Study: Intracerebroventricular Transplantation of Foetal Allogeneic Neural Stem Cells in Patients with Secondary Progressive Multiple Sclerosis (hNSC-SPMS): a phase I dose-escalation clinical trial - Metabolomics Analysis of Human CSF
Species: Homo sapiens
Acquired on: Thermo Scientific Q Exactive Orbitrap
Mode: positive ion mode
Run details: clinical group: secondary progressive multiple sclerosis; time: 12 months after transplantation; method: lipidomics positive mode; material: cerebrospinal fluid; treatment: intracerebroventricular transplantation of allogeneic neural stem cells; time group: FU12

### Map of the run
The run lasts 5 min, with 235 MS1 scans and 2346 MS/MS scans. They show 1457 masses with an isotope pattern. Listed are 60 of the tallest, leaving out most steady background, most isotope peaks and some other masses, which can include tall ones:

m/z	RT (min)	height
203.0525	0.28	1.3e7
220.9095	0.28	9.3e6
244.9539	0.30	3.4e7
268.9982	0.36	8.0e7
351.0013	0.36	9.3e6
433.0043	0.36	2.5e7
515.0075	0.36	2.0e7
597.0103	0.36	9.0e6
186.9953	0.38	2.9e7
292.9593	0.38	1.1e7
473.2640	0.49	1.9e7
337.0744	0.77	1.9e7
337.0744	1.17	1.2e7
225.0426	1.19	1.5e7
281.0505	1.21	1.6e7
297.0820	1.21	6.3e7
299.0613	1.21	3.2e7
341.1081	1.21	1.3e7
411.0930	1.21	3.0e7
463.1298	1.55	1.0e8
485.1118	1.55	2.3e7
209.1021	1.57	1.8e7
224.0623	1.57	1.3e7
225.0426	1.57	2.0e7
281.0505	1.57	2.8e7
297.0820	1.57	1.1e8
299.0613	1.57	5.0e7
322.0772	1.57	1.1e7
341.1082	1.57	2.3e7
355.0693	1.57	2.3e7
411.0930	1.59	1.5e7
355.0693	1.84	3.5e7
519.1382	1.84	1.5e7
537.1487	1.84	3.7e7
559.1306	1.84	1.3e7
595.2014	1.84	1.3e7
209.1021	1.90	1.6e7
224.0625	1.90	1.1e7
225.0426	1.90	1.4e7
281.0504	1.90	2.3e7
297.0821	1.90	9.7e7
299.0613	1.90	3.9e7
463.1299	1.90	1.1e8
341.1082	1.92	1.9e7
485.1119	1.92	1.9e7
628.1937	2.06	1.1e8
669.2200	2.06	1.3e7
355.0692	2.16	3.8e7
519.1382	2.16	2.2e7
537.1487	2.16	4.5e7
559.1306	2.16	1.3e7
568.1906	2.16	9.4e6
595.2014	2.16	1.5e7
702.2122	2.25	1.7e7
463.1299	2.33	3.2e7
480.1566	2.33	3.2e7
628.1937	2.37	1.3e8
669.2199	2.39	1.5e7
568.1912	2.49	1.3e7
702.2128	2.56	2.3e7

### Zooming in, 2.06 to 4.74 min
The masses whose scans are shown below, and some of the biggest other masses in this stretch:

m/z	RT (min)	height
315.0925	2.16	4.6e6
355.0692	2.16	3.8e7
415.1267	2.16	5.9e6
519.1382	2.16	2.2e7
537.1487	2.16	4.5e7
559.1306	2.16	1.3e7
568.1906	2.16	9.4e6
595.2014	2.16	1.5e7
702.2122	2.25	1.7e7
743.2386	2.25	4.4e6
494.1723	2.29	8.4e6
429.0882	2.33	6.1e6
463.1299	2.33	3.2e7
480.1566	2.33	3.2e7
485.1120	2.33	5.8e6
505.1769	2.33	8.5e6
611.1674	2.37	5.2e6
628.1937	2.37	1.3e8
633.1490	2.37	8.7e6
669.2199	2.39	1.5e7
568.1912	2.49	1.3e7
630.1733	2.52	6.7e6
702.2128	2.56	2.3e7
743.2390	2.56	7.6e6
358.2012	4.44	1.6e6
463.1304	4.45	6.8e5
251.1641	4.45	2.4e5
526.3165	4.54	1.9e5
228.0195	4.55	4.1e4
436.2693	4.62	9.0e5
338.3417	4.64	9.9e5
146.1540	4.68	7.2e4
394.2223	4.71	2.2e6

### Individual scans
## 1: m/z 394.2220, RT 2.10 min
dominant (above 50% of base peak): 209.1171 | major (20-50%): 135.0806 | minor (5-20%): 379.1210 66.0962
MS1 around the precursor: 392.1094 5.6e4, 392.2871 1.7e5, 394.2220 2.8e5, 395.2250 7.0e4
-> [M+NH4]+ of C21H28O6, probably Bisphenol A bis(2,3-dihydroxypropyl) ether, CC(C)(c1ccc(OCC(O)CO)cc1)c1ccc(OCC(O)CO)cc1.
Peak assignments: 135.0806 = C9H11O+; 209.1171 = C12H17O3+ (piece *C(C)(C)c1ccc(OCC(O)CO)cc1)
Ranked candidates for C21H28O6 [M+NH4]+: Bisphenol A bis(2,3-dihydroxypropyl) ether, CC(C)(c1ccc(OCC(O)CO)cc1)c1ccc(OCC(O)CO)cc1 89%; not listed 11%

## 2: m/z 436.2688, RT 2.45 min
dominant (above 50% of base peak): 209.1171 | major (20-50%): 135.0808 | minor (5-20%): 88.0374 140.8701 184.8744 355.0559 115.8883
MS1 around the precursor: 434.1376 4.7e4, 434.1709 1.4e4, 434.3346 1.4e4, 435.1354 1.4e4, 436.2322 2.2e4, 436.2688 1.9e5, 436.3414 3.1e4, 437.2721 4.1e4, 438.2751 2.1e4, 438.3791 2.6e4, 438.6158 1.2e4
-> [M+NH4]+ of C24H34O6, probably CC(C)OCC(O)COc1ccc(C(C)(C)c2ccc(OCC(O)CO)cc2)cc1. Class: Benzene and substituted derivatives. A better scan would help confirm this.
Peak assignments: 135.0808 = C9H11O+; 209.1171 = C12H17O3+
Ranked candidates for C24H34O6 [M+NH4]+: CC(C)OCC(O)COc1ccc(C(C)(C)c2ccc(OCC(O)CO)cc2)cc1 73%; not listed 27%

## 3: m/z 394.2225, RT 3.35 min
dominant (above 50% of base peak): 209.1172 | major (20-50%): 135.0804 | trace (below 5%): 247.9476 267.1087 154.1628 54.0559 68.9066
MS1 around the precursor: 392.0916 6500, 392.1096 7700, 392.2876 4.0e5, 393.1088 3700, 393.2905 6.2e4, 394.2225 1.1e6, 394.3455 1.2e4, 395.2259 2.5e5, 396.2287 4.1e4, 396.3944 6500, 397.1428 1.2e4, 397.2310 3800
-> [M+NH4]+ of C21H28O6, probably Bisphenol A bis(2,3-dihydroxypropyl) ether, CC(C)(c1ccc(OCC(O)CO)cc1)c1ccc(OCC(O)CO)cc1.
Peak assignments: 135.0804 = C9H11O+; 209.1172 = C12H17O3+ (piece *C(C)(C)c1ccc(OCC(O)CO)cc1)
Ranked candidates for C21H28O6 [M+NH4]+: Bisphenol A bis(2,3-dihydroxypropyl) ether, CC(C)(c1ccc(OCC(O)CO)cc1)c1ccc(OCC(O)CO)cc1 85%; not listed 15%

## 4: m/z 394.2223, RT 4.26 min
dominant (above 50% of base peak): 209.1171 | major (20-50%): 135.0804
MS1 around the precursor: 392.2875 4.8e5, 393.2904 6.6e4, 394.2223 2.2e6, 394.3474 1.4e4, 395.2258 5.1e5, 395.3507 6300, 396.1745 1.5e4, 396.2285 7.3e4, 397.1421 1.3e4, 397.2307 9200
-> [M+NH4]+ of C21H28O6, probably Bisphenol A bis(2,3-dihydroxypropyl) ether, CC(C)(c1ccc(OCC(O)CO)cc1)c1ccc(OCC(O)CO)cc1.
Peak assignments: 135.0804 = C9H11O+; 209.1171 = C12H17O3+ (piece *C(C)(C)c1ccc(OCC(O)CO)cc1)
Ranked candidates for C21H28O6 [M+NH4]+: Bisphenol A bis(2,3-dihydroxypropyl) ether, CC(C)(c1ccc(OCC(O)CO)cc1)c1ccc(OCC(O)CO)cc1 89%; not listed 11%

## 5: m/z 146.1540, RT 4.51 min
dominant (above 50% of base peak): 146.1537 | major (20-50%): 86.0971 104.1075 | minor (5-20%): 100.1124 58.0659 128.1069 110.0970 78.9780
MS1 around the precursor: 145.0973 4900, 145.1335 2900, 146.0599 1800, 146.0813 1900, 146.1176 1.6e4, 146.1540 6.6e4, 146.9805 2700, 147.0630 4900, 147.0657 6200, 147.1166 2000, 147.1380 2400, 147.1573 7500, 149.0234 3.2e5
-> Likely formula C8H19NO ([M+H]+, ion C8H20NO+).
Peak assignments: 58.0659 = C3H8N+ (loss of C5H12O); 86.0971 = C5H12N+ (loss of C3H8O); 100.1124 = C6H14N+ (loss of C2H6O); 104.1075 = C5H14NO+ (loss of C3H6); 146.1537 = precursor
Ranked candidates for C8H19NO [M+H]+: N-ethyl-N-propylpropan-1-amine oxide, CCC[N+]([O-])(CC)CCC 31%; CCCC[N+](C)([O-])CCC (in silico) 6%; not listed 63%

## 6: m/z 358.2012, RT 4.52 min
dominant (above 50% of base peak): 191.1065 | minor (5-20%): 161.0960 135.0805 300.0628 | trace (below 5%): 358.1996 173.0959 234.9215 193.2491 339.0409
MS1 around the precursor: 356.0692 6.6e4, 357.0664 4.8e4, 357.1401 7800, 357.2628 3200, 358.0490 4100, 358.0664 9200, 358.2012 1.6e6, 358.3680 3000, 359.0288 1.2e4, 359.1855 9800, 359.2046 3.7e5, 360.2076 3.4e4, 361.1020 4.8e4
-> [M+NH4]+ of C21H24O4, probably Bisphenol A diglycidyl ether, CC(C)(c1ccc(OCC2CO2)cc1)c1ccc(OCC2CO2)cc1.
Peak assignments: 135.0805 = C9H11O+; 161.0960 = C11H13O+; 173.0959 = C12H13O+; 191.1065 = C12H15O2+ (piece *C(C)(C)c1ccc(OCC2CO2)cc1); 358.1996 = precursor
Ranked candidates for C21H24O4 [M+NH4]+: Bisphenol A diglycidyl ether, CC(C)(c1ccc(OCC2CO2)cc1)c1ccc(OCC2CO2)cc1 89%; not listed 11%

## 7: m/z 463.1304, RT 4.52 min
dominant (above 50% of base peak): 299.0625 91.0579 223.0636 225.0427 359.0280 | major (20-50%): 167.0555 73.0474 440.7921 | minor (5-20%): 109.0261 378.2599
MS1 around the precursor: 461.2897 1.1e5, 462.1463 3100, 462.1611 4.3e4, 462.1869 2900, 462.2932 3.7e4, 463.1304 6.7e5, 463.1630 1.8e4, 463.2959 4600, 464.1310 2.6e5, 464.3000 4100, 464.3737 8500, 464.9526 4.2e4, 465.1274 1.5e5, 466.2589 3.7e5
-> Reads as siloxane background ion.

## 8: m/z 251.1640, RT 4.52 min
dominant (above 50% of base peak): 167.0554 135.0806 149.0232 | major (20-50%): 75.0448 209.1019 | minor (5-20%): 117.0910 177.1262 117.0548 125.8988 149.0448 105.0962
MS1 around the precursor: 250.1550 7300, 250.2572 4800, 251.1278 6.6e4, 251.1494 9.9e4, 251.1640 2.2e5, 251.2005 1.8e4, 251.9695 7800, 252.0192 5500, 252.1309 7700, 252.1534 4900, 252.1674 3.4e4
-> Tentative composition C15H23O3+. Some main peaks are unassigned, so the spectrum may be mixed.

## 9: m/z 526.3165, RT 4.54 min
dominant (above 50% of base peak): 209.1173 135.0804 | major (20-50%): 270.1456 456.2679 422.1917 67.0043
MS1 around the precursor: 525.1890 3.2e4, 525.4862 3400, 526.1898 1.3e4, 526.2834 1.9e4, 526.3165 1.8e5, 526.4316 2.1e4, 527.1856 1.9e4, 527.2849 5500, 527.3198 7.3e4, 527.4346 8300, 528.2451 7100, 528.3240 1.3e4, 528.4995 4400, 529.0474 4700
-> Likely formula C31H40O6 ([M+NH4]+, ion C31H44NO6+). Class: Benzene and substituted derivatives. A better scan would help confirm this.
Peak assignments: 135.0804 = C9H11O+; 209.1173 = C12H17O3+; 456.2679 = C31H36O3+•
Ranked candidates for C31H40O6 [M+NH4]+: CC(C)OCC(O)COc1ccc(C(C)(C)c2ccc(OCC(O)COCc3ccccc3)cc2)cc1 (in silico) 17%; not listed 83%

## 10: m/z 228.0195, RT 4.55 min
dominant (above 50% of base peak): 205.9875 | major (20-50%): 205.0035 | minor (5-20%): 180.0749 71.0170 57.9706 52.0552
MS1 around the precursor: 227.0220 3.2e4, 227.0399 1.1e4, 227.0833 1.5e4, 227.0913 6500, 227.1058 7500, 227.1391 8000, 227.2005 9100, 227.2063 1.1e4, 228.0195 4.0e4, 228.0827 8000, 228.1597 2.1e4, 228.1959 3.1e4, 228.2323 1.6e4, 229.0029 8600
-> Reads as inorganic or metal-containing ion. A better scan would help confirm this. The spectrum may be mixed.

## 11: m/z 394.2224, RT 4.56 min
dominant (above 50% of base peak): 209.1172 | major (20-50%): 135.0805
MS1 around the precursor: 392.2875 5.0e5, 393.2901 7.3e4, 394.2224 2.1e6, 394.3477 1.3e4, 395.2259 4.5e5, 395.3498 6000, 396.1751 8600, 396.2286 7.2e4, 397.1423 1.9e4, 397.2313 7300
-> [M+NH4]+ of C21H28O6, probably Bisphenol A bis(2,3-dihydroxypropyl) ether, CC(C)(c1ccc(OCC(O)CO)cc1)c1ccc(OCC(O)CO)cc1.
Peak assignments: 135.0805 = C9H11O+; 209.1172 = C12H17O3+ (piece *C(C)(C)c1ccc(OCC(O)CO)cc1)
Ranked candidates for C21H28O6 [M+NH4]+: Bisphenol A bis(2,3-dihydroxypropyl) ether, CC(C)(c1ccc(OCC(O)CO)cc1)c1ccc(OCC(O)CO)cc1 89%; not listed 11%

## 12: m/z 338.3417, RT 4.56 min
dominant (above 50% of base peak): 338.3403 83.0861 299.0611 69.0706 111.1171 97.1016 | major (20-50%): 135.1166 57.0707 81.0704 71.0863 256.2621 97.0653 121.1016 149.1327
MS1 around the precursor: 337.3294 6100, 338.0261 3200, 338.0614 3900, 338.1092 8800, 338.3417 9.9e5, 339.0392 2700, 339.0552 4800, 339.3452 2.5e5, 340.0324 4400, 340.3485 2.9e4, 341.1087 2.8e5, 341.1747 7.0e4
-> Unknown.

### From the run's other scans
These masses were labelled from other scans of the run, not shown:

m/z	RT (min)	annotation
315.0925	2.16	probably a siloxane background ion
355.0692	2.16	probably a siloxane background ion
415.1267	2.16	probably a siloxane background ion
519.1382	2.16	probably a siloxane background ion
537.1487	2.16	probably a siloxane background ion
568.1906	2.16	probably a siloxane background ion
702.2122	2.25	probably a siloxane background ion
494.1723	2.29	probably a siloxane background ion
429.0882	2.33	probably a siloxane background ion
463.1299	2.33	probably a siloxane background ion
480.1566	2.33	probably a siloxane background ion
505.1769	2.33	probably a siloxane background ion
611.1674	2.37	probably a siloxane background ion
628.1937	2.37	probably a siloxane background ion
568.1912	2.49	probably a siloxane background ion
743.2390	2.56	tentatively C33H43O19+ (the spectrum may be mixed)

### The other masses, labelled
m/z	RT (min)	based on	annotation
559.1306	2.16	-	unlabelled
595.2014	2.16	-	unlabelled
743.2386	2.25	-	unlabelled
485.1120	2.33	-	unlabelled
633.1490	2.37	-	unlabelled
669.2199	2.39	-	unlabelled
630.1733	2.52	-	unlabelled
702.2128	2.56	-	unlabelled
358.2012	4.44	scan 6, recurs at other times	likely Bisphenol A diglycidyl ether, C21H24O4 [M+NH4]+, usually a lab contaminant (perhaps background, or a peak's tail)
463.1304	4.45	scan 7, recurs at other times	probably a siloxane background ion (perhaps background, or a peak's tail)
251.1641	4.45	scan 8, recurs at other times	tentatively C15H23O3+ (the spectrum may be mixed) (perhaps background, or a peak's tail)
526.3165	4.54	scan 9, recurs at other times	probably C31H40O6 [M+NH4]+ (perhaps background, or a peak's tail)
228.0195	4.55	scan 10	probably an inorganic or metal-containing ion
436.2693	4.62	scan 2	likely CC(C)OCC(O)COc1ccc(C(C)(C)c2ccc(OCC(O)CO)cc2)cc1, C24H34O6 [M+NH4]+, usually a lab contaminant
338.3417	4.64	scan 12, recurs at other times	unlabelled (perhaps background, or a peak's tail)
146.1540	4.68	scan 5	probably C8H19NO [M+H]+
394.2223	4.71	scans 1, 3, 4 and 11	likely Bisphenol A bis(2,3-dihydroxypropyl) ether, C21H28O6 [M+NH4]+, usually a lab contaminant